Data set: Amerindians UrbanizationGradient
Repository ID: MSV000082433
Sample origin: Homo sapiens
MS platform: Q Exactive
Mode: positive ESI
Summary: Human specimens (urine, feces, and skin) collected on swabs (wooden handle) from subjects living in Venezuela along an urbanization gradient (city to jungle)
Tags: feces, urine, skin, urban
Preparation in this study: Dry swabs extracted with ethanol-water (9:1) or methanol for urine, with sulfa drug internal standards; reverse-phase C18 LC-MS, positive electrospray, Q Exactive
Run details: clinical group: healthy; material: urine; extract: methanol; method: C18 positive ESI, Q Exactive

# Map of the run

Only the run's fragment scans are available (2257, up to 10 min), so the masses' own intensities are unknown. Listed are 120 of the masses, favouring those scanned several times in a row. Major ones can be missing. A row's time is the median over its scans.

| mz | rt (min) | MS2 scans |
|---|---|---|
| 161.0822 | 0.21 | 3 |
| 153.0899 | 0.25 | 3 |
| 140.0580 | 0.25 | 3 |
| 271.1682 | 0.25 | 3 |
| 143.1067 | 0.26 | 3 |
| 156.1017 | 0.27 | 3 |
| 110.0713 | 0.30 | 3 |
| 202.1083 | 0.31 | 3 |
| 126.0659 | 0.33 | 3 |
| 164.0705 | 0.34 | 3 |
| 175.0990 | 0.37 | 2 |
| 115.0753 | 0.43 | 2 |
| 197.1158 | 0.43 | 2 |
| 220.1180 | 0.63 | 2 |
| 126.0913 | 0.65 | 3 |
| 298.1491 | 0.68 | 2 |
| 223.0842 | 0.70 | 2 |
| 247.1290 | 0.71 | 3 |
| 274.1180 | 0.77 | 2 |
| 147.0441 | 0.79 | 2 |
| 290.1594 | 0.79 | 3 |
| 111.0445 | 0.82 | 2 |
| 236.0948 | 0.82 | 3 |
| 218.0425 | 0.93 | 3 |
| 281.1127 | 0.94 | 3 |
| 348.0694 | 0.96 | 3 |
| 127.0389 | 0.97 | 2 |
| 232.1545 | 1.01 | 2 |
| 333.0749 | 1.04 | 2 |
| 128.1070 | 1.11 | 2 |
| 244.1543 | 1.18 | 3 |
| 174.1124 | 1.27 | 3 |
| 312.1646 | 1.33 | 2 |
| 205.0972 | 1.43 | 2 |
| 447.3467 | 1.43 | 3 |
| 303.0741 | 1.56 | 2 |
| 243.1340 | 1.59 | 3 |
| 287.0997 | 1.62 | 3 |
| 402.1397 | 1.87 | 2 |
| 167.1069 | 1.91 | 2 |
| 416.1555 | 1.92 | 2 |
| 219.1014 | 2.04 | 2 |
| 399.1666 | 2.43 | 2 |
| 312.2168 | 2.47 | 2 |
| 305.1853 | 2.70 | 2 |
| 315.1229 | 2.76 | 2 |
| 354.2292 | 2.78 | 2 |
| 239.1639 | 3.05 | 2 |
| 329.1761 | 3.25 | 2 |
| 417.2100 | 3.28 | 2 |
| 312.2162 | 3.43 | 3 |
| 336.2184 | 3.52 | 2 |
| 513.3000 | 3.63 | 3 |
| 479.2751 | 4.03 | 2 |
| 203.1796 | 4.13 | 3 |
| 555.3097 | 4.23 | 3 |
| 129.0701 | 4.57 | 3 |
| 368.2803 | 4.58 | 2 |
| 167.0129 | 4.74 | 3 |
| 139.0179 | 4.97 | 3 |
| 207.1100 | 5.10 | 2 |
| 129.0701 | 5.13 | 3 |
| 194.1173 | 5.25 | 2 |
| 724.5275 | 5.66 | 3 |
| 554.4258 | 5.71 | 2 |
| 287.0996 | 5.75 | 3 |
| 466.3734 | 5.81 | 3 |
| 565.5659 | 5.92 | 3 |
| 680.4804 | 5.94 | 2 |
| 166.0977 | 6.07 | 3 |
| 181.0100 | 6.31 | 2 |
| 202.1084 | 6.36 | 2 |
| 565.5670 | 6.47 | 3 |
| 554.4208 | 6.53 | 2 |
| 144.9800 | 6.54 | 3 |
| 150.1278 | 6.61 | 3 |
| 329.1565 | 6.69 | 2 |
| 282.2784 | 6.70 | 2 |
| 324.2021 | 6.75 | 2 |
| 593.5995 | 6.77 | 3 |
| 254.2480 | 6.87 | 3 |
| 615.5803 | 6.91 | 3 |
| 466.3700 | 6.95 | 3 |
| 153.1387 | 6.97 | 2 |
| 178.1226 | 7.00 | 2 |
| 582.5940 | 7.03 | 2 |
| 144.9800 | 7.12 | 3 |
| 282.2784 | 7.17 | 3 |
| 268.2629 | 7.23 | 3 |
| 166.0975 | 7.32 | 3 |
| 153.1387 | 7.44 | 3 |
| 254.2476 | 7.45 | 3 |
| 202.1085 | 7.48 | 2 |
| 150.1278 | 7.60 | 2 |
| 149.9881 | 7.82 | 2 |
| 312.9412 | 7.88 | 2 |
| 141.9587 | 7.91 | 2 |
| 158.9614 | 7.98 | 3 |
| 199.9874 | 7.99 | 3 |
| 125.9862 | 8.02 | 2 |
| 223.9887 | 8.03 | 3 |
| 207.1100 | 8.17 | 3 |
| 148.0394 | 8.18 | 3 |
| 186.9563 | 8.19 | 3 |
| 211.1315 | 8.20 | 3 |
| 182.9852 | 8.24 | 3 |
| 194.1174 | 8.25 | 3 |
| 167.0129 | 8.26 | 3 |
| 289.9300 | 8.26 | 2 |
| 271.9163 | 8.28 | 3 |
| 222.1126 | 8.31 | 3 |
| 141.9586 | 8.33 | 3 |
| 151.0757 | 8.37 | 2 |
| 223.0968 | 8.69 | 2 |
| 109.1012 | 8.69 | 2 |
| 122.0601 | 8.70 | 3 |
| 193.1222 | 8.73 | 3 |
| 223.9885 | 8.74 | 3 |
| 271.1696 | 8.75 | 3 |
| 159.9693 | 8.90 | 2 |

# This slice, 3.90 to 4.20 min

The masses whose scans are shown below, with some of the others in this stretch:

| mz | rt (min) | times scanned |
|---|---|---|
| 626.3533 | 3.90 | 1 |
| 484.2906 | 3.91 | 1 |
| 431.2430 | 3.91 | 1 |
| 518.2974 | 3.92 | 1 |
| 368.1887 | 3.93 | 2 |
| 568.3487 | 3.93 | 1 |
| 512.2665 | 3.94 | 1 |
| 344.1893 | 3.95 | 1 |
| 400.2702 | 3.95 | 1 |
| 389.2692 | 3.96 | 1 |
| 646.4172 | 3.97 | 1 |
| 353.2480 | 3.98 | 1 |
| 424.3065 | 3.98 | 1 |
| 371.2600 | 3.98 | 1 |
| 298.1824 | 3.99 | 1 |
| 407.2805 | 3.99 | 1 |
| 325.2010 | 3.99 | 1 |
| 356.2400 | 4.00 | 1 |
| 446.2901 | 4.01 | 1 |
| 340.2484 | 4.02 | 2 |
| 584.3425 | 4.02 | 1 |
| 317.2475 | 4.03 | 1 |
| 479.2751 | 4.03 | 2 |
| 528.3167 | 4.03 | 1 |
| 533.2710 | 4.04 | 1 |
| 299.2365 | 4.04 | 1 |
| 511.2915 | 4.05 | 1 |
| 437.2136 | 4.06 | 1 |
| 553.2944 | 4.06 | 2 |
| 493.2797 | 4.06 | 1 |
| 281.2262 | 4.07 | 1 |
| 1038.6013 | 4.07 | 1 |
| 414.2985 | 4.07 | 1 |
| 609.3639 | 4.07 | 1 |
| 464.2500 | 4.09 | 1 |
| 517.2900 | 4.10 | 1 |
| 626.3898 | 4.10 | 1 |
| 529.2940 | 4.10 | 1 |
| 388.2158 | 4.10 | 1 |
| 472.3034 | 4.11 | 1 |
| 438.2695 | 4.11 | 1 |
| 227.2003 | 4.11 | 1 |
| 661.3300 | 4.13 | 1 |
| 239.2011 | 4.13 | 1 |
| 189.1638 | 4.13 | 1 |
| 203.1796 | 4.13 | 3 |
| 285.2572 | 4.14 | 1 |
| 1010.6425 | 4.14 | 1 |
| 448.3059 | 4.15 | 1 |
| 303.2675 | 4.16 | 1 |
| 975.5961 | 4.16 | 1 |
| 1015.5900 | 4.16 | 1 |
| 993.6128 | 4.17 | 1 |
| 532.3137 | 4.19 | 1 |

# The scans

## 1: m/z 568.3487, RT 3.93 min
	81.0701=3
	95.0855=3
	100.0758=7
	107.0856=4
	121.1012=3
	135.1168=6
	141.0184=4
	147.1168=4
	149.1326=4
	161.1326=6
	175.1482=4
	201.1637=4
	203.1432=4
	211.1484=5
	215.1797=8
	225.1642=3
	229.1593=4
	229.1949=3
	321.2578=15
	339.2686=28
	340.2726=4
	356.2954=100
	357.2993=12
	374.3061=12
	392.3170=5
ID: Level 3: related to the [M+H]+ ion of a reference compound, CC(CCC(=O)O)C1CCC2C3CCC4CC(OC5OC(C(=O)O)C(O)C(O)C5O)CCC4(C)C3CC(O)C12C, with +HN -O (-0.9840 Da). So [M+H]+ of C30H49NO9. Treat the relationship as a lead only.
Assigned peaks:
  m/z 95.0855 C7H11+
  m/z 107.0856 C8H11+
  m/z 121.1012 C9H13+
  m/z 135.1168 C10H15+
  m/z 141.0184 C6H5O4+
  m/z 147.1168 C11H15+
  m/z 149.1326 C11H17+
  m/z 161.1326 C12H17+
  m/z 175.1482 C13H19+
  m/z 201.1637 C15H21+
  m/z 211.1484 C16H19+
  m/z 215.1797 C16H23+
  m/z 229.1593 C16H21O+
  m/z 229.1949 C17H25+
  m/z 339.2686 C24H35O+
  m/z 356.2954 C24H38NO+

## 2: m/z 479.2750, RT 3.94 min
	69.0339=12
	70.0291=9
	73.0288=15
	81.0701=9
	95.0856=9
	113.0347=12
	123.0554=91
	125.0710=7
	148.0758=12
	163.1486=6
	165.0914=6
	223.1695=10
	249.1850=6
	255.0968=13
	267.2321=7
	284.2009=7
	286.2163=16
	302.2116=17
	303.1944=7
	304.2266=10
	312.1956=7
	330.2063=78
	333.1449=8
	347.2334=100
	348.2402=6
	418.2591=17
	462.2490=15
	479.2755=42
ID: The ion is C25H39N2O7+. (p = 0.92).
Assigned peaks:
  m/z 69.0339 C4H5O+
  m/z 70.0291 C3H4NO+
  m/z 73.0288 C3H5O2+
  m/z 81.0701 C6H9+
  m/z 95.0856 C7H11+
  m/z 113.0347 C4H5N2O2+
  m/z 123.0554 C6H7N2O+
  m/z 125.0710 C6H9N2O+
  m/z 148.0758 C9H10NO+
  m/z 163.1486 C12H19+
  m/z 165.0914 C10H13O2+
  m/z 223.1695 C14H23O2+
  m/z 249.1850 C16H25O2+
  m/z 255.0968 C11H15N2O5+
  m/z 267.2321 C17H31O2+
  m/z 284.2009 C19H26NO+
  m/z 286.2163 C19H28NO+
  m/z 302.2116 C19H28NO2+
  m/z 303.1944 C19H27O3+
  m/z 304.2266 C19H30NO2+
  m/z 312.1956 C20H26NO2+
  m/z 330.2063 C20H28NO3+
  m/z 333.1449 C17H21N2O5+
  m/z 347.2334 C20H31N2O3+
  m/z 418.2591 C24H36NO5+ (loss of CH3NO2)
  m/z 462.2490 C25H36NO7+ (loss of NH3)
  m/z 479.2755 C25H39N2O7+ (precursor)

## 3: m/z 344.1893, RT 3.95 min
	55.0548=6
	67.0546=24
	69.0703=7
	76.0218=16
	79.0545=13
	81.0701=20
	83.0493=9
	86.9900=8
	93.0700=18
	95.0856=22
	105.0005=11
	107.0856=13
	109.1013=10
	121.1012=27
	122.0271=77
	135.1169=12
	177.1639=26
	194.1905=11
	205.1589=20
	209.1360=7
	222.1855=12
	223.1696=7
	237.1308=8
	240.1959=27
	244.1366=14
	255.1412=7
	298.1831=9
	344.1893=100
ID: The ion is C17H30NO4S+. (p = 0.93). Likely class: Carboxylic acids and derivatives.
Assigned peaks:
  m/z 55.0548 C4H7+
  m/z 67.0546 C5H7+
  m/z 69.0703 C5H9+
  m/z 76.0218 C2H6NS+
  m/z 79.0545 C6H7+
  m/z 81.0701 C6H9+
  m/z 83.0493 C5H7O+
  m/z 86.9900 C3H3OS+
  m/z 93.0700 C7H9+
  m/z 95.0856 C7H11+
  m/z 105.0005 C3H5O2S+
  m/z 107.0856 C8H11+
  m/z 109.1013 C8H13+
  m/z 121.1012 C9H13+
  m/z 122.0271 C3H8NO2S+
  m/z 135.1169 C10H15+
  m/z 177.1639 C13H21+
  m/z 194.1905 C13H24N+
  m/z 205.1589 C14H21O+
  m/z 209.1360 C13H21S+
  m/z 222.1855 C14H24NO+
  m/z 223.1696 C14H23O2+
  m/z 237.1308 C14H21OS+
  m/z 240.1959 C14H26NO2+
  m/z 244.1366 C12H22NO2S+
  m/z 255.1412 C14H23O2S+ (loss of C3H7NO2)
  m/z 298.1831 C16H28NO2S+ (loss of CH2O2)
  m/z 344.1893 C17H30NO4S+ (precursor)

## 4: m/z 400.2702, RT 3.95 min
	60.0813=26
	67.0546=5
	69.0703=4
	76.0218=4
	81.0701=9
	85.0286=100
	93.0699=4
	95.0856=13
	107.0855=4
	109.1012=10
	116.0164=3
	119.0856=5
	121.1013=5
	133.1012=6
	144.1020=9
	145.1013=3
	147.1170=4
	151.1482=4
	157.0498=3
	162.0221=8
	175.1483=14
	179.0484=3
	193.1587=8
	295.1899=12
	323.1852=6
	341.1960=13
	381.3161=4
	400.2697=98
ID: Level 3: CAR 14:2;O2 | C21H37NO6 | [M+H]+.
Assigned peaks:
  m/z 60.0813 C3H10N+
  m/z 67.0546 C5H7+
  m/z 81.0701 C6H9+
  m/z 85.0286 C4H5O2+
  m/z 93.0699 C7H9+
  m/z 95.0856 C7H11+
  m/z 107.0855 C8H11+
  m/z 109.1012 C8H13+
  m/z 119.0856 C9H11+
  m/z 121.1013 C9H13+
  m/z 133.1012 C10H13+
  m/z 144.1020 C7H14NO2+
  m/z 151.1482 C11H19+
  m/z 175.1483 C13H19+
  m/z 193.1587 C13H21O+
  m/z 295.1899 C17H27O4+
  m/z 323.1852 C18H27O5+
  m/z 341.1960 C18H29O6+ (loss of C3H9N)
  m/z 400.2697 C21H38NO6+ (precursor)

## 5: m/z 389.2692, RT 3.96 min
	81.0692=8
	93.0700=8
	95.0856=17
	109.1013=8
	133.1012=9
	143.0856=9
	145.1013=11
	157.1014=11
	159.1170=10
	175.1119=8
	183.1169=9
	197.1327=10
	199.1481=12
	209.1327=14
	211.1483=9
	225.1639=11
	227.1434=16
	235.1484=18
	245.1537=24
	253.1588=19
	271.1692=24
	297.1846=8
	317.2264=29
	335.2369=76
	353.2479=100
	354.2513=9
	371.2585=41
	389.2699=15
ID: The ion is C24H37O4+. (p = 1.00). Likely class: Steroids and steroid derivatives.
Assigned peaks:
  m/z 81.0692 C6H9+
  m/z 93.0700 C7H9+
  m/z 95.0856 C7H11+
  m/z 109.1013 C8H13+
  m/z 133.1012 C10H13+
  m/z 143.0856 C11H11+
  m/z 145.1013 C11H13+
  m/z 157.1014 C12H13+
  m/z 159.1170 C12H15+
  m/z 175.1119 C12H15O+
  m/z 183.1169 C14H15+
  m/z 197.1327 C15H17+
  m/z 199.1481 C15H19+
  m/z 209.1327 C16H17+
  m/z 211.1483 C16H19+
  m/z 225.1639 C17H21+
  m/z 227.1434 C16H19O+
  m/z 245.1537 C16H21O2+
  m/z 271.1692 C18H23O2+
  m/z 317.2264 C24H29+
  m/z 335.2369 C24H31O+ (loss of 3 H2O)
  m/z 353.2479 C24H33O2+ (loss of 2 H2O)
  m/z 371.2585 C24H35O3+ (loss of H2O)
  m/z 389.2699 C24H37O4+ (precursor)

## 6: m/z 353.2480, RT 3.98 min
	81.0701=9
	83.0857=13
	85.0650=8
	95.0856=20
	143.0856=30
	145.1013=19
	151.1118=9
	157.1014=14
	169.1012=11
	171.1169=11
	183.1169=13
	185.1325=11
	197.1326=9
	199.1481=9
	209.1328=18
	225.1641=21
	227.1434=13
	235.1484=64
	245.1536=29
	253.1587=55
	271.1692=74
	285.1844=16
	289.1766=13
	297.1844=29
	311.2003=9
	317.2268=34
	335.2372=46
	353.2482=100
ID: The ion is C24H33O2+. (p = 0.99). Likely class: Steroids and steroid derivatives.
Assigned peaks:
  m/z 81.0701 C6H9+
  m/z 83.0857 C6H11+
  m/z 85.0650 C5H9O+
  m/z 95.0856 C7H11+
  m/z 143.0856 C11H11+
  m/z 145.1013 C11H13+
  m/z 151.1118 C10H15O+
  m/z 157.1014 C12H13+
  m/z 169.1012 C13H13+
  m/z 171.1169 C13H15+
  m/z 183.1169 C14H15+
  m/z 185.1325 C14H17+
  m/z 197.1326 C15H17+
  m/z 199.1481 C15H19+
  m/z 209.1328 C16H17+
  m/z 225.1641 C17H21+
  m/z 227.1434 C16H19O+
  m/z 235.1484 C18H19+
  m/z 245.1536 C16H21O2+
  m/z 253.1587 C18H21O+
  m/z 271.1692 C18H23O2+ (loss of C6H10)
  m/z 285.1844 C19H25O2+ (loss of C5H8)
  m/z 297.1844 C20H25O2+ (loss of C4H8)
  m/z 311.2003 C21H27O2+ (loss of C3H6)
  m/z 317.2268 C24H29+ (loss of 2 H2O)
  m/z 335.2372 C24H31O+ (loss of H2O)
  m/z 353.2482 C24H33O2+ (precursor)

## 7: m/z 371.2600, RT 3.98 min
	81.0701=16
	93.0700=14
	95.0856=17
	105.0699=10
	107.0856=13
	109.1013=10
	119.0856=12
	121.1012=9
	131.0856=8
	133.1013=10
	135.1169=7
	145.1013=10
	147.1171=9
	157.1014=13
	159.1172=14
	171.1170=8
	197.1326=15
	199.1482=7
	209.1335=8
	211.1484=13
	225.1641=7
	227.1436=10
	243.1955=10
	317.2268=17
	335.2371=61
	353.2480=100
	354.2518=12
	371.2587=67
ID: The ion is C24H35O3+. (p = 1.00). Likely class: Steroids and steroid derivatives.
Assigned peaks:
  m/z 81.0701 C6H9+
  m/z 93.0700 C7H9+
  m/z 95.0856 C7H11+
  m/z 105.0699 C8H9+
  m/z 107.0856 C8H11+
  m/z 109.1013 C8H13+
  m/z 119.0856 C9H11+
  m/z 121.1012 C9H13+
  m/z 131.0856 C10H11+
  m/z 133.1013 C10H13+
  m/z 135.1169 C10H15+
  m/z 145.1013 C11H13+
  m/z 147.1171 C11H15+
  m/z 157.1014 C12H13+
  m/z 159.1172 C12H15+
  m/z 171.1170 C13H15+
  m/z 197.1326 C15H17+
  m/z 199.1482 C15H19+
  m/z 209.1335 C16H17+
  m/z 211.1484 C16H19+
  m/z 225.1641 C17H21+
  m/z 227.1436 C16H19O+
  m/z 243.1955 C14H27O3+
  m/z 317.2268 C24H29+ (loss of 3 H2O)
  m/z 335.2371 C24H31O+ (loss of 2 H2O)
  m/z 353.2480 C24H33O2+ (loss of H2O)
  m/z 371.2587 C24H35O3+ (precursor)

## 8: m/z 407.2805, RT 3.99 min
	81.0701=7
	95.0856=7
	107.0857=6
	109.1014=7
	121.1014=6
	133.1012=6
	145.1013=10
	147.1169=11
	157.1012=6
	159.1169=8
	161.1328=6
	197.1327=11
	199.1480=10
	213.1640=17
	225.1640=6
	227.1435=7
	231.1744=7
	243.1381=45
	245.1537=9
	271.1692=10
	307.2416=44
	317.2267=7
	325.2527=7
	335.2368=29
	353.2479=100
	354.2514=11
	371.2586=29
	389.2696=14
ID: [M+H]+ of 3-alpha-7-beta-12-keto (C24H38O5); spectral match. CC(CCC(=O)O)C1CCC2C3C(O)CC4CC(O)CCC4(C)C3CC(=O)C12C. (Lipids and lipid-like molecules > Steroids and steroid derivatives).
Assigned peaks:
  m/z 81.0701 C6H9+
  m/z 95.0856 C7H11+
  m/z 107.0857 C8H11+
  m/z 109.1014 C8H13+
  m/z 121.1014 C9H13+
  m/z 133.1012 C10H13+
  m/z 145.1013 C11H13+
  m/z 147.1169 C11H15+
  m/z 157.1012 C12H13+
  m/z 159.1169 C12H15+
  m/z 161.1328 C12H17+
  m/z 197.1327 C15H17+
  m/z 199.1480 C15H19+
  m/z 213.1640 C16H21+
  m/z 231.1744 C16H23O+
  m/z 245.1537 C16H21O2+
  m/z 307.2416 C23H31+
  m/z 317.2267 C24H29+
  m/z 325.2527 C23H33O+
  m/z 335.2368 C24H31O+
  m/z 353.2479 C24H33O2+ (loss of 3 H2O)
  m/z 371.2586 C24H35O3+ (loss of 2 H2O)
  m/z 389.2696 C24H37O4+ (loss of H2O)

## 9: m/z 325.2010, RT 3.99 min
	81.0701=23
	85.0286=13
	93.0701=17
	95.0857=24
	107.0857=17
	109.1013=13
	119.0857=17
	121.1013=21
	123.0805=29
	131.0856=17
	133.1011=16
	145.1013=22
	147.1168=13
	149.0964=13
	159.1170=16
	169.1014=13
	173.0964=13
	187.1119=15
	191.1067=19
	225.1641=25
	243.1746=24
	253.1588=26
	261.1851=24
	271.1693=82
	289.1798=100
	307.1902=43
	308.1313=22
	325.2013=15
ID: The ion is C18H29O5+. (p = 0.99).
Assigned peaks:
  m/z 81.0701 C6H9+
  m/z 85.0286 C4H5O2+
  m/z 93.0701 C7H9+
  m/z 95.0857 C7H11+
  m/z 107.0857 C8H11+
  m/z 109.1013 C8H13+
  m/z 119.0857 C9H11+
  m/z 121.1013 C9H13+
  m/z 123.0805 C8H11O+
  m/z 131.0856 C10H11+
  m/z 133.1011 C10H13+
  m/z 145.1013 C11H13+
  m/z 147.1168 C11H15+
  m/z 149.0964 C10H13O+
  m/z 159.1170 C12H15+
  m/z 169.1014 C13H13+
  m/z 173.0964 C12H13O+
  m/z 191.1067 C12H15O2+
  m/z 225.1641 C17H21+
  m/z 243.1746 C17H23O+
  m/z 253.1588 C18H21O+
  m/z 261.1851 C17H25O2+ (loss of CH2O2 + H2O)
  m/z 271.1693 C18H23O2+ (loss of 3 H2O)
  m/z 289.1798 C18H25O3+ (loss of 2 H2O)
  m/z 307.1902 C18H27O4+ (loss of H2O)
  m/z 325.2013 C18H29O5+ (precursor)

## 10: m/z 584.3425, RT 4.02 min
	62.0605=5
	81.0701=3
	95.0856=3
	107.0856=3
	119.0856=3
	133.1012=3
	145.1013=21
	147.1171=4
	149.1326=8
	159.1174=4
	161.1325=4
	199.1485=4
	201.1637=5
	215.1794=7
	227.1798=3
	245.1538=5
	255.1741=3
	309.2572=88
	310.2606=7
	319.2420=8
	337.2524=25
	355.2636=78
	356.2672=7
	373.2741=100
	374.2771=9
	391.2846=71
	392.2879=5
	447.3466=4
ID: C30H50NO10+; most likely C30H46O10 as [M+NH4]+. No structure assigned. (p = 0.95). Likely class: Steroids and steroid derivatives.
Assigned peaks:
  m/z 145.1013 C11H13+
  m/z 147.1171 C11H15+
  m/z 149.1326 C11H17+
  m/z 161.1325 C12H17+
  m/z 199.1485 C15H19+
  m/z 201.1637 C15H21+
  m/z 215.1794 C16H23+
  m/z 245.1538 C16H21O2+
  m/z 309.2572 C23H33+
  m/z 319.2420 C24H31+
  m/z 355.2636 C24H35O2+
  m/z 373.2741 C24H37O3+
  m/z 391.2846 C24H39O4+

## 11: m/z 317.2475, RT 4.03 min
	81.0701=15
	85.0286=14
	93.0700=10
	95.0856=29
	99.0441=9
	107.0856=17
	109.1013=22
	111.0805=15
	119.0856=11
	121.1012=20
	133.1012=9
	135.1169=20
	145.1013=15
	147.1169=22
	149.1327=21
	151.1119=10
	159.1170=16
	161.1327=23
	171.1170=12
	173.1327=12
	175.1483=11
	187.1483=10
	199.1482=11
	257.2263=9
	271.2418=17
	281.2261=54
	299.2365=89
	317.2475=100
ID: The ion is C21H33O2+. (p = 1.00).
Assigned peaks:
  m/z 81.0701 C6H9+
  m/z 85.0286 C4H5O2+
  m/z 93.0700 C7H9+
  m/z 95.0856 C7H11+
  m/z 99.0441 C5H7O2+
  m/z 107.0856 C8H11+
  m/z 109.1013 C8H13+
  m/z 111.0805 C7H11O+
  m/z 119.0856 C9H11+
  m/z 121.1012 C9H13+
  m/z 133.1012 C10H13+
  m/z 135.1169 C10H15+
  m/z 145.1013 C11H13+
  m/z 147.1169 C11H15+
  m/z 149.1327 C11H17+
  m/z 151.1119 C10H15O+
  m/z 159.1170 C12H15+
  m/z 161.1327 C12H17+
  m/z 171.1170 C13H15+
  m/z 173.1327 C13H17+
  m/z 175.1483 C13H19+
  m/z 187.1483 C14H19+
  m/z 199.1482 C15H19+
  m/z 257.2263 C19H29+ (loss of C2H4O2)
  m/z 271.2418 C20H31+ (loss of CH2O2)
  m/z 281.2261 C21H29+ (loss of 2 H2O)
  m/z 299.2365 C21H31O+ (loss of H2O)
  m/z 317.2475 C21H33O2+ (precursor)

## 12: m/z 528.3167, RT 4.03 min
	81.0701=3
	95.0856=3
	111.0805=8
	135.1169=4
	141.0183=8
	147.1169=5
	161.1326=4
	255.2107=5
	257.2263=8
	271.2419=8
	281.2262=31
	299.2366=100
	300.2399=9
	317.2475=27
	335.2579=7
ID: C27H46NO9+; most likely C27H42O9 as [M+NH4]+. No structure assigned. (p = 0.94). Likely class: Steroids and steroid derivatives.
Assigned peaks:
  m/z 111.0805 C7H11O+
  m/z 135.1169 C10H15+
  m/z 141.0183 C6H5O4+
  m/z 147.1169 C11H15+
  m/z 255.2107 C19H27+
  m/z 257.2263 C19H29+
  m/z 271.2419 C20H31+
  m/z 281.2262 C21H29+
  m/z 299.2366 C21H31O+
  m/z 317.2475 C21H33O2+
  m/z 335.2579 C21H35O3+

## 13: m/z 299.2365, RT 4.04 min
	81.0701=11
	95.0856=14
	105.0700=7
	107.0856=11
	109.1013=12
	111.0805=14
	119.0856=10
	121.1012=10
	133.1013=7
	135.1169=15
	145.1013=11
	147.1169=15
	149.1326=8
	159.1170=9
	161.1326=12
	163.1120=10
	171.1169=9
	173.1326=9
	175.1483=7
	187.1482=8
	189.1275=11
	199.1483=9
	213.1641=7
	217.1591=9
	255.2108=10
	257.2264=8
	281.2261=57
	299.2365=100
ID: The ion is C21H31O+. (p = 1.00).
Assigned peaks:
  m/z 81.0701 C6H9+
  m/z 95.0856 C7H11+
  m/z 105.0700 C8H9+
  m/z 107.0856 C8H11+
  m/z 109.1013 C8H13+
  m/z 111.0805 C7H11O+
  m/z 119.0856 C9H11+
  m/z 121.1012 C9H13+
  m/z 133.1013 C10H13+
  m/z 135.1169 C10H15+
  m/z 145.1013 C11H13+
  m/z 147.1169 C11H15+
  m/z 149.1326 C11H17+
  m/z 159.1170 C12H15+
  m/z 161.1326 C12H17+
  m/z 163.1120 C11H15O+
  m/z 171.1169 C13H15+
  m/z 173.1326 C13H17+
  m/z 175.1483 C13H19+
  m/z 187.1482 C14H19+
  m/z 189.1275 C13H17O+
  m/z 199.1483 C15H19+
  m/z 213.1641 C16H21+ (loss of C5H10O)
  m/z 217.1591 C15H21O+ (loss of C6H10)
  m/z 255.2108 C19H27+ (loss of C2H4O)
  m/z 257.2264 C19H29+ (loss of C2H2O)
  m/z 281.2261 C21H29+ (loss of H2O)
  m/z 299.2365 C21H31O+ (precursor)

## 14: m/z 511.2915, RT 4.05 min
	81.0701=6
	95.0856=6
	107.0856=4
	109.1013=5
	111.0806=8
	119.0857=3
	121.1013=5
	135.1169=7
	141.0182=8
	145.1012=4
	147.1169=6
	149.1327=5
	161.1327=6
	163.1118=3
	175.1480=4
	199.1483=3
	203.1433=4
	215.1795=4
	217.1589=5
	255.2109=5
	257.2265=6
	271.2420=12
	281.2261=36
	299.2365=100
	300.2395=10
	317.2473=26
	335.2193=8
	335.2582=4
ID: Comes out with scan 12, and together they fit one molecule, C27H42O9, as [M+NH4]+ there and [M+H]+ here. Tentatively 17alpha-hydroxypregnanolone glucuronide, CC(=O)C1(O)CCC2C3CCC4CC(OC5OC(C(=O)O)C(O)C(O)C5O)CCC4(C)C3CCC21C or a related isomer (C27H42O9, [M+H]+). (p = 0.51). Likely class: Steroids and steroid derivatives.
Candidates for C27H42O9 [M+H]+, with the chance of each:
  0.41 17alpha-hydroxypregnanolone glucuronide, CC(=O)C1(O)CCC2C3CCC4CC(OC5OC(C(=O)O)C(O)C(O)C5O)CCC4(C)C3CCC21C
  0.06 CC12CCC(O)CC1CCC1C2CCC2(C)C(C(=O)COC3OC(C(=O)O)C(O)C(O)C3O)CCC12
  0.53 something else
Assigned peaks:
  m/z 81.0701 C6H9+
  m/z 95.0856 C7H11+
  m/z 109.1013 C8H13+
  m/z 111.0806 C7H11O+
  m/z 121.1013 C9H13+
  m/z 135.1169 C10H15+
  m/z 141.0182 C6H5O4+
  m/z 147.1169 C11H15+
  m/z 149.1327 C11H17+
  m/z 161.1327 C12H17+
  m/z 175.1480 C13H19+
  m/z 215.1795 C16H23+
  m/z 217.1589 C15H21O+
  m/z 255.2109 C19H27+
  m/z 257.2265 C19H29+
  m/z 271.2420 C20H31+
  m/z 281.2261 C21H29+
  m/z 299.2365 C21H31O+
  m/z 317.2473 C21H33O2+
  m/z 335.2582 C21H35O3+

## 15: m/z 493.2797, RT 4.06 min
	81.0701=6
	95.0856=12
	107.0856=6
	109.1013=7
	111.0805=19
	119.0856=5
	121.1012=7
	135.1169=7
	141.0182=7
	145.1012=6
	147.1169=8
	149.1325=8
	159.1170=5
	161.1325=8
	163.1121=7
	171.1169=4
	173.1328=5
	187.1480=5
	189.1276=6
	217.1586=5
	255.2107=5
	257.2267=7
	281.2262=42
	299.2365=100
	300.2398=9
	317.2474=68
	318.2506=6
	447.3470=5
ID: Elutes with scan 14, and the two masses fit one molecule, C27H42O9, as [M+H]+ there and [M+H-H2O]+ here. The ion is then C27H41O8+.
Assigned peaks:
  m/z 81.0701 C6H9+
  m/z 95.0856 C7H11+
  m/z 107.0856 C8H11+
  m/z 109.1013 C8H13+
  m/z 111.0805 C7H11O+
  m/z 119.0856 C9H11+
  m/z 121.1012 C9H13+
  m/z 135.1169 C10H15+
  m/z 141.0182 C6H5O4+
  m/z 145.1012 C11H13+
  m/z 147.1169 C11H15+
  m/z 149.1325 C11H17+
  m/z 159.1170 C12H15+
  m/z 161.1325 C12H17+
  m/z 163.1121 C11H15O+
  m/z 171.1169 C13H15+
  m/z 173.1328 C13H17+
  m/z 187.1480 C14H19+
  m/z 189.1276 C13H17O+
  m/z 217.1586 C15H21O+
  m/z 255.2107 C19H27+
  m/z 257.2267 C19H29+
  m/z 281.2262 C21H29+
  m/z 299.2365 C21H31O+
  m/z 317.2474 C21H33O2+

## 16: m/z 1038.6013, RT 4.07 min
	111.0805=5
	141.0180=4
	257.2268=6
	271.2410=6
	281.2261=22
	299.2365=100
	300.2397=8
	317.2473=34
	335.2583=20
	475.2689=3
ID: Elutes with scan 14, and the two masses fit one molecule, C27H42O9, as [M+H]+ there and [2M+NH4]+ here. That would make the ion C54H88NO18+.
Assigned peaks:
  m/z 111.0805 C7H11O+
  m/z 257.2268 C19H29+
  m/z 271.2410 C20H31+
  m/z 281.2261 C21H29+
  m/z 299.2365 C21H31O+
  m/z 317.2473 C21H33O2+
  m/z 335.2583 C21H35O3+

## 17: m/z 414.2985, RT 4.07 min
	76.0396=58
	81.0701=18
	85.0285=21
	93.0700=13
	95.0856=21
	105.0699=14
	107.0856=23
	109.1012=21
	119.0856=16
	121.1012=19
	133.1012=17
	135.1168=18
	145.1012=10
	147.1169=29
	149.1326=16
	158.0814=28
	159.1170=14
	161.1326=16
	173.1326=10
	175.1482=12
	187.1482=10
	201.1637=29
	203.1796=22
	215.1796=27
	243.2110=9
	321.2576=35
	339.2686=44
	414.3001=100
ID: The ion is C26H40NO3+. (p = 1.00). Likely class: Steroids and steroid derivatives.
Assigned peaks:
  m/z 76.0396 C2H6NO2+
  m/z 81.0701 C6H9+
  m/z 85.0285 C4H5O2+
  m/z 93.0700 C7H9+
  m/z 95.0856 C7H11+
  m/z 105.0699 C8H9+
  m/z 107.0856 C8H11+
  m/z 109.1012 C8H13+
  m/z 119.0856 C9H11+
  m/z 121.1012 C9H13+
  m/z 133.1012 C10H13+
  m/z 135.1168 C10H15+
  m/z 145.1012 C11H13+
  m/z 147.1169 C11H15+
  m/z 149.1326 C11H17+
  m/z 158.0814 C7H12NO3+
  m/z 159.1170 C12H15+
  m/z 161.1326 C12H17+
  m/z 173.1326 C13H17+
  m/z 175.1482 C13H19+
  m/z 187.1482 C14H19+
  m/z 201.1637 C15H21+
  m/z 203.1796 C15H23+
  m/z 215.1796 C16H23+
  m/z 243.2110 C18H27+
  m/z 321.2576 C24H33+ (loss of C2H7NO3)
  m/z 339.2686 C24H35O+ (loss of C2H5NO2)
  m/z 414.3001 C26H40NO3+ (precursor)

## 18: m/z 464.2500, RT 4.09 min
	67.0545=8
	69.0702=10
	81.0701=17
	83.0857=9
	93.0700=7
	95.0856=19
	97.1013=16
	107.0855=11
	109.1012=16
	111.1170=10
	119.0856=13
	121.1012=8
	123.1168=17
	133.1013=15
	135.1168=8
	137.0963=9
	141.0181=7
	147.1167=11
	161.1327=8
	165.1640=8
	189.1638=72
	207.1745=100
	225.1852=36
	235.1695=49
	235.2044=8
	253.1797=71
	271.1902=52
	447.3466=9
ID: C21H38NO10+; most likely C21H34O10 as [M+NH4]+. No structure assigned. (p = 0.95).
Assigned peaks:
  m/z 67.0545 C5H7+
  m/z 69.0702 C5H9+
  m/z 81.0701 C6H9+
  m/z 83.0857 C6H11+
  m/z 93.0700 C7H9+
  m/z 95.0856 C7H11+
  m/z 97.1013 C7H13+
  m/z 107.0855 C8H11+
  m/z 109.1012 C8H13+
  m/z 111.1170 C8H15+
  m/z 119.0856 C9H11+
  m/z 121.1012 C9H13+
  m/z 123.1168 C9H15+
  m/z 133.1013 C10H13+
  m/z 135.1168 C10H15+
  m/z 137.0963 C9H13O+
  m/z 141.0181 C6H5O4+
  m/z 147.1167 C11H15+
  m/z 161.1327 C12H17+
  m/z 165.1640 C12H21+
  m/z 189.1638 C14H21+
  m/z 207.1745 C14H23O+
  m/z 225.1852 C14H25O2+
  m/z 235.1695 C15H23O2+
  m/z 253.1797 C15H25O3+
  m/z 271.1902 C15H27O4+

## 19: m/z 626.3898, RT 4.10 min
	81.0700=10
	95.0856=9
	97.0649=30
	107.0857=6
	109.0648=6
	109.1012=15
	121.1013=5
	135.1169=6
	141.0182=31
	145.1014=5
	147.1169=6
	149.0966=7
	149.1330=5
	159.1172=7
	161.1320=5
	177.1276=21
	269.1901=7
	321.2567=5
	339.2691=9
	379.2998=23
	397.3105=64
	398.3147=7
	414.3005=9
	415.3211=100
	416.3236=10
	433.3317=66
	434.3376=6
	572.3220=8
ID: C33H56NO10+; most likely C33H52O10 as [M+NH4]+. No structure assigned. (p = 0.93). Likely class: Steroids and steroid derivatives.
Assigned peaks:
  m/z 81.0700 C6H9+
  m/z 95.0856 C7H11+
  m/z 97.0649 C6H9O+
  m/z 107.0857 C8H11+
  m/z 109.0648 C7H9O+
  m/z 109.1012 C8H13+
  m/z 121.1013 C9H13+
  m/z 135.1169 C10H15+
  m/z 141.0182 C6H5O4+
  m/z 145.1014 C11H13+
  m/z 147.1169 C11H15+
  m/z 149.0966 C10H13O+
  m/z 149.1330 C11H17+
  m/z 159.1172 C12H15+
  m/z 161.1320 C12H17+
  m/z 177.1276 C12H17O+
  m/z 269.1901 C19H25O+
  m/z 321.2567 C24H33+
  m/z 339.2691 C24H35O+
  m/z 397.3105 C27H41O2+
  m/z 414.3005 C26H40NO3+
  m/z 415.3211 C27H43O3+
  m/z 433.3317 C27H45O4+

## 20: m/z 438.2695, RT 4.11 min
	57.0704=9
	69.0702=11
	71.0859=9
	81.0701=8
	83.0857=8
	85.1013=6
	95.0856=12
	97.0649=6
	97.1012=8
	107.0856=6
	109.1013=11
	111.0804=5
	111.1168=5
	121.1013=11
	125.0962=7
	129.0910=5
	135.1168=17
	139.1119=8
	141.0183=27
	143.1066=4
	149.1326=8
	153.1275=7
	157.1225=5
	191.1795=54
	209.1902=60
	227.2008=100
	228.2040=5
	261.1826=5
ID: C20H40NO9+; most likely C20H36O9 as [M+NH4]+. No structure assigned. (p = 0.99). Likely class: Fatty Acyls.
Assigned peaks:
  m/z 57.0704 C4H9+
  m/z 69.0702 C5H9+
  m/z 71.0859 C5H11+
  m/z 81.0701 C6H9+
  m/z 83.0857 C6H11+
  m/z 85.1013 C6H13+
  m/z 95.0856 C7H11+
  m/z 97.0649 C6H9O+
  m/z 97.1012 C7H13+
  m/z 107.0856 C8H11+
  m/z 109.1013 C8H13+
  m/z 111.0804 C7H11O+
  m/z 111.1168 C8H15+
  m/z 121.1013 C9H13+
  m/z 125.0962 C8H13O+
  m/z 129.0910 C7H13O2+
  m/z 135.1168 C10H15+
  m/z 139.1119 C9H15O+
  m/z 141.0183 C6H5O4+
  m/z 143.1066 C8H15O2+
  m/z 149.1326 C11H17+
  m/z 153.1275 C10H17O+
  m/z 157.1225 C9H17O2+
  m/z 191.1795 C14H23+
  m/z 209.1902 C14H25O+
  m/z 227.2008 C14H27O2+

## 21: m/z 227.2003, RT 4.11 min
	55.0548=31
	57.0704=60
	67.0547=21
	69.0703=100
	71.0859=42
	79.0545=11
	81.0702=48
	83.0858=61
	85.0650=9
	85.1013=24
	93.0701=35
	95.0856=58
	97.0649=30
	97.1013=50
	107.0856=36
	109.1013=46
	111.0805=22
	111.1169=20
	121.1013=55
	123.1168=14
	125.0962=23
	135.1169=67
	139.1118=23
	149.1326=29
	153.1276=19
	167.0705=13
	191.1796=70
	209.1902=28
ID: The ion is C14H27O2+. (p = 1.00).
Assigned peaks:
  m/z 55.0548 C4H7+
  m/z 57.0704 C4H9+
  m/z 67.0547 C5H7+
  m/z 69.0703 C5H9+
  m/z 71.0859 C5H11+
  m/z 79.0545 C6H7+
  m/z 81.0702 C6H9+
  m/z 83.0858 C6H11+
  m/z 85.0650 C5H9O+
  m/z 85.1013 C6H13+
  m/z 93.0701 C7H9+
  m/z 95.0856 C7H11+
  m/z 97.0649 C6H9O+
  m/z 97.1013 C7H13+
  m/z 107.0856 C8H11+
  m/z 109.1013 C8H13+
  m/z 111.0805 C7H11O+
  m/z 111.1169 C8H15+
  m/z 121.1013 C9H13+
  m/z 123.1168 C9H15+
  m/z 125.0962 C8H13O+
  m/z 139.1118 C9H15O+ (loss of C5H12O)
  m/z 149.1326 C11H17+
  m/z 153.1276 C10H17O+ (loss of C4H10O)
  m/z 191.1796 C14H23+ (loss of 2 H2O)
  m/z 209.1902 C14H25O+ (loss of H2O)

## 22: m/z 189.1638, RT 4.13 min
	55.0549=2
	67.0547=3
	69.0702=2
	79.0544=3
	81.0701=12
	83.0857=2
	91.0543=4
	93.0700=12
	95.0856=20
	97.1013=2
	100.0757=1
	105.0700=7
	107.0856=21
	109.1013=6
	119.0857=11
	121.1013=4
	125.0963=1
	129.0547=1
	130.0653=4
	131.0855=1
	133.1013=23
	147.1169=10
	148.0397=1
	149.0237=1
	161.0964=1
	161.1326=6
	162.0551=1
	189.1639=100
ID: The ion is C14H21+. Possibly formed in the source. (p = 1.00).
Assigned peaks:
  m/z 55.0549 C4H7+
  m/z 67.0547 C5H7+
  m/z 69.0702 C5H9+
  m/z 79.0544 C6H7+
  m/z 81.0701 C6H9+
  m/z 83.0857 C6H11+
  m/z 91.0543 C7H7+ (loss of C7H14)
  m/z 93.0700 C7H9+ (loss of C7H12)
  m/z 95.0856 C7H11+ (loss of C7H10)
  m/z 97.1013 C7H13+ (loss of C7H8)
  m/z 105.0700 C8H9+ (loss of C6H12)
  m/z 107.0856 C8H11+ (loss of C6H10)
  m/z 109.1013 C8H13+ (loss of C6H8)
  m/z 119.0857 C9H11+ (loss of C5H10)
  m/z 121.1013 C9H13+ (loss of C5H8)
  m/z 133.1013 C10H13+ (loss of C4H8)
  m/z 147.1169 C11H15+ (loss of C3H6)
  m/z 161.1326 C12H17+ (loss of C2H4)
  m/z 189.1639 C14H21+ (precursor)

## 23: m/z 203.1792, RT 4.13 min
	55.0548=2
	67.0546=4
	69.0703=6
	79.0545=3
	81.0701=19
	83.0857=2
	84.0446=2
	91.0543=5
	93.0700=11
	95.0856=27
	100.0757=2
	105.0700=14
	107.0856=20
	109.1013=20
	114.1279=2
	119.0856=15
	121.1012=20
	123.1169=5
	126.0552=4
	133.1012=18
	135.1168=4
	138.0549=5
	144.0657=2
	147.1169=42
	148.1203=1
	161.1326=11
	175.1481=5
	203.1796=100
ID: The ion is C15H23+. (p = 1.00).
Assigned peaks:
  m/z 55.0548 C4H7+
  m/z 67.0546 C5H7+
  m/z 69.0703 C5H9+
  m/z 79.0545 C6H7+
  m/z 81.0701 C6H9+
  m/z 83.0857 C6H11+
  m/z 91.0543 C7H7+
  m/z 93.0700 C7H9+
  m/z 95.0856 C7H11+
  m/z 105.0700 C8H9+ (loss of C7H14)
  m/z 107.0856 C8H11+ (loss of C7H12)
  m/z 109.1013 C8H13+ (loss of C7H10)
  m/z 119.0856 C9H11+ (loss of C6H12)
  m/z 121.1012 C9H13+ (loss of C6H10)
  m/z 123.1169 C9H15+ (loss of C6H8)
  m/z 133.1012 C10H13+ (loss of C5H10)
  m/z 135.1168 C10H15+ (loss of C5H8)
  m/z 147.1169 C11H15+ (loss of C4H8)
  m/z 161.1326 C12H17+ (loss of C3H6)
  m/z 175.1481 C13H19+ (loss of C2H4)
  m/z 203.1796 C15H23+ (precursor)

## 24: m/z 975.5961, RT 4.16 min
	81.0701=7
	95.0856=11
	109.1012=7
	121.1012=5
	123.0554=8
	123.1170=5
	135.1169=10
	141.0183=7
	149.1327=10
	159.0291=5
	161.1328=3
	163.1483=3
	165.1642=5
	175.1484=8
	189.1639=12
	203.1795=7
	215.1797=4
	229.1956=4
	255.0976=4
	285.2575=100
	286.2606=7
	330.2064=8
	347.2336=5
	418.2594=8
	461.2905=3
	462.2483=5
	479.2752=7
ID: Fragments with one fitting formula: 149.1327 C11H17+, 135.1169 C10H15+, 123.1170 C9H15+, 123.0554 C6H7N2O+, 121.1012 C9H13+, 109.1012 C8H13+, 95.0856 C7H11+, 81.0701 C6H9+. No formula scored well. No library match.

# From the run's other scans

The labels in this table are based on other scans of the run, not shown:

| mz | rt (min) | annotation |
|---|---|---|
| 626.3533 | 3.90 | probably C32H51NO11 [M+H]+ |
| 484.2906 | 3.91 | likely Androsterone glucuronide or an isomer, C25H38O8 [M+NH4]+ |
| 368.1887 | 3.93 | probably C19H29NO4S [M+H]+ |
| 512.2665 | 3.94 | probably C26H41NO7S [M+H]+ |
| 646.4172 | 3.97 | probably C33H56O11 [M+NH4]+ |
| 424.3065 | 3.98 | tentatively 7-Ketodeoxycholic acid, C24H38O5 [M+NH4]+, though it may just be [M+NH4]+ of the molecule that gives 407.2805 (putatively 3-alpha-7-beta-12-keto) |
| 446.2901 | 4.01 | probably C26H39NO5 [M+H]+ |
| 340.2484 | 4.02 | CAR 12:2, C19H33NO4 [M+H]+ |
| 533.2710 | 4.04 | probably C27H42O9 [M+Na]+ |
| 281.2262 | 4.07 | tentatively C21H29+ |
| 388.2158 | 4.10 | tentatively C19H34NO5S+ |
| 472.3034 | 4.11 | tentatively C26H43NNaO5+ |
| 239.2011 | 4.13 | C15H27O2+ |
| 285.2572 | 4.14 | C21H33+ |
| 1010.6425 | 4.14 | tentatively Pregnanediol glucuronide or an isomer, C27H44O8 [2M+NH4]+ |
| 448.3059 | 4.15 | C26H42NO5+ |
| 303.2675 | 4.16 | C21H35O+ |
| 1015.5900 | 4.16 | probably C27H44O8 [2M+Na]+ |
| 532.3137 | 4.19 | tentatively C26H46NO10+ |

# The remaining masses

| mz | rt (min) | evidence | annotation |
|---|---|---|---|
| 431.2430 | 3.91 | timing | probably [M+H-2H2O]+ of the molecule that gives 484.2906 (likely Androsterone glucuronide or an isomer) |
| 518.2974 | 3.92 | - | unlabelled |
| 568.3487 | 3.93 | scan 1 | probably C30H49NO9 [M+H]+ |
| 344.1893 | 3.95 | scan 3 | C17H30NO4S+ |
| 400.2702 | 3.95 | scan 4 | CAR 14:2;O2, C21H37NO6 [M+H]+ |
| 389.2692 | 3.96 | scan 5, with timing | probably [M+H-H2O]+ of the molecule that gives 407.2805 (putatively 3-alpha-7-beta-12-keto) |
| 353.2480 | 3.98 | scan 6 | C24H33O2+ |
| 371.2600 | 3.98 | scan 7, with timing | probably [M+H-2H2O]+ of the molecule that gives 407.2805 (putatively 3-alpha-7-beta-12-keto) |
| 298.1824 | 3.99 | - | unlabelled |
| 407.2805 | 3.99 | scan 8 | putatively 3-alpha-7-beta-12-keto, C24H38O5 [M+H]+ |
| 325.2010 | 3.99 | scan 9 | C18H29O5+ |
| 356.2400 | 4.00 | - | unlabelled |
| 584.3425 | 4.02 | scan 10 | probably C30H46O10 [M+NH4]+ |
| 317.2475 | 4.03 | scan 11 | C21H33O2+ |
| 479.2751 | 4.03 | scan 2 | C25H39N2O7+ |
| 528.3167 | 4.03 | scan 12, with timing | probably [M+NH4]+ of the molecule that gives 511.2915 (tentatively 17alpha-hydroxypregnanolone glucuronide or an isomer) |
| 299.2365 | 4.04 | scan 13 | C21H31O+ |
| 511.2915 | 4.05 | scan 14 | tentatively 17alpha-hydroxypregnanolone glucuronide or an isomer, C27H42O9 [M+H]+ |
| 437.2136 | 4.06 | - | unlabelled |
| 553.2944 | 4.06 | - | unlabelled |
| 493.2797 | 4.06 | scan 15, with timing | probably [M+H-H2O]+ of the molecule that gives 511.2915 (tentatively 17alpha-hydroxypregnanolone glucuronide or an isomer) |
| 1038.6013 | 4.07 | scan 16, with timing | probably [2M+NH4]+ of the molecule that gives 511.2915 (tentatively 17alpha-hydroxypregnanolone glucuronide or an isomer) |
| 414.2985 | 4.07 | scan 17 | C26H40NO3+ |
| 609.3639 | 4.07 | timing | probably [M+H]+ of the molecule that gives 626.3898 (C33H52O10) |
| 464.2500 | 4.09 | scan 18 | probably C21H34O10 [M+NH4]+ |
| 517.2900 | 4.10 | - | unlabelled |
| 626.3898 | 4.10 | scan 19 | probably C33H52O10 [M+NH4]+ |
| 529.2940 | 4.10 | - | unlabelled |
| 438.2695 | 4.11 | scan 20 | probably C20H36O9 [M+NH4]+ |
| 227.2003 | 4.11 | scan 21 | C14H27O2+ |
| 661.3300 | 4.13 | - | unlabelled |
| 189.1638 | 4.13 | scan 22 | C14H21+ |
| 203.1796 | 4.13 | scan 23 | C15H23+ |
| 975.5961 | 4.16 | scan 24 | unlabelled |
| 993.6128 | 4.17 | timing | probably [2M+H]+ of the molecule that gives 1010.6425 (tentatively Pregnanediol glucuronide or an isomer) |

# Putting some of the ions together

- At 3.91 min, 2 masses probably come from one molecule, likely Androsterone glucuronide or an isomer (C25H38O8): 484.2906 [M+NH4]+ and 431.2430 [M+H-2H2O]+.
- At 3.99 min, 3 masses probably come from one molecule, putatively 3-alpha-7-beta-12-keto (C24H38O5): 407.2805 [M+H]+, 389.2692 [M+H-H2O]+ and 371.2600 [M+H-2H2O]+.
- At 4.05 min, 4 masses probably come from one molecule, tentatively 17alpha-hydroxypregnanolone glucuronide or an isomer (C27H42O9): 511.2915 [M+H]+, 528.3167 [M+NH4]+, 493.2797 [M+H-H2O]+ and 1038.6013 [2M+NH4]+.
- At 4.10 min, 2 masses probably come from one molecule, C33H52O10: 626.3898 [M+NH4]+ and 609.3639 [M+H]+.
- At 4.14 min, 2 masses probably come from one molecule, tentatively Pregnanediol glucuronide or an isomer (C27H44O8): 1010.6425 [2M+NH4]+ and 993.6128 [2M+H]+.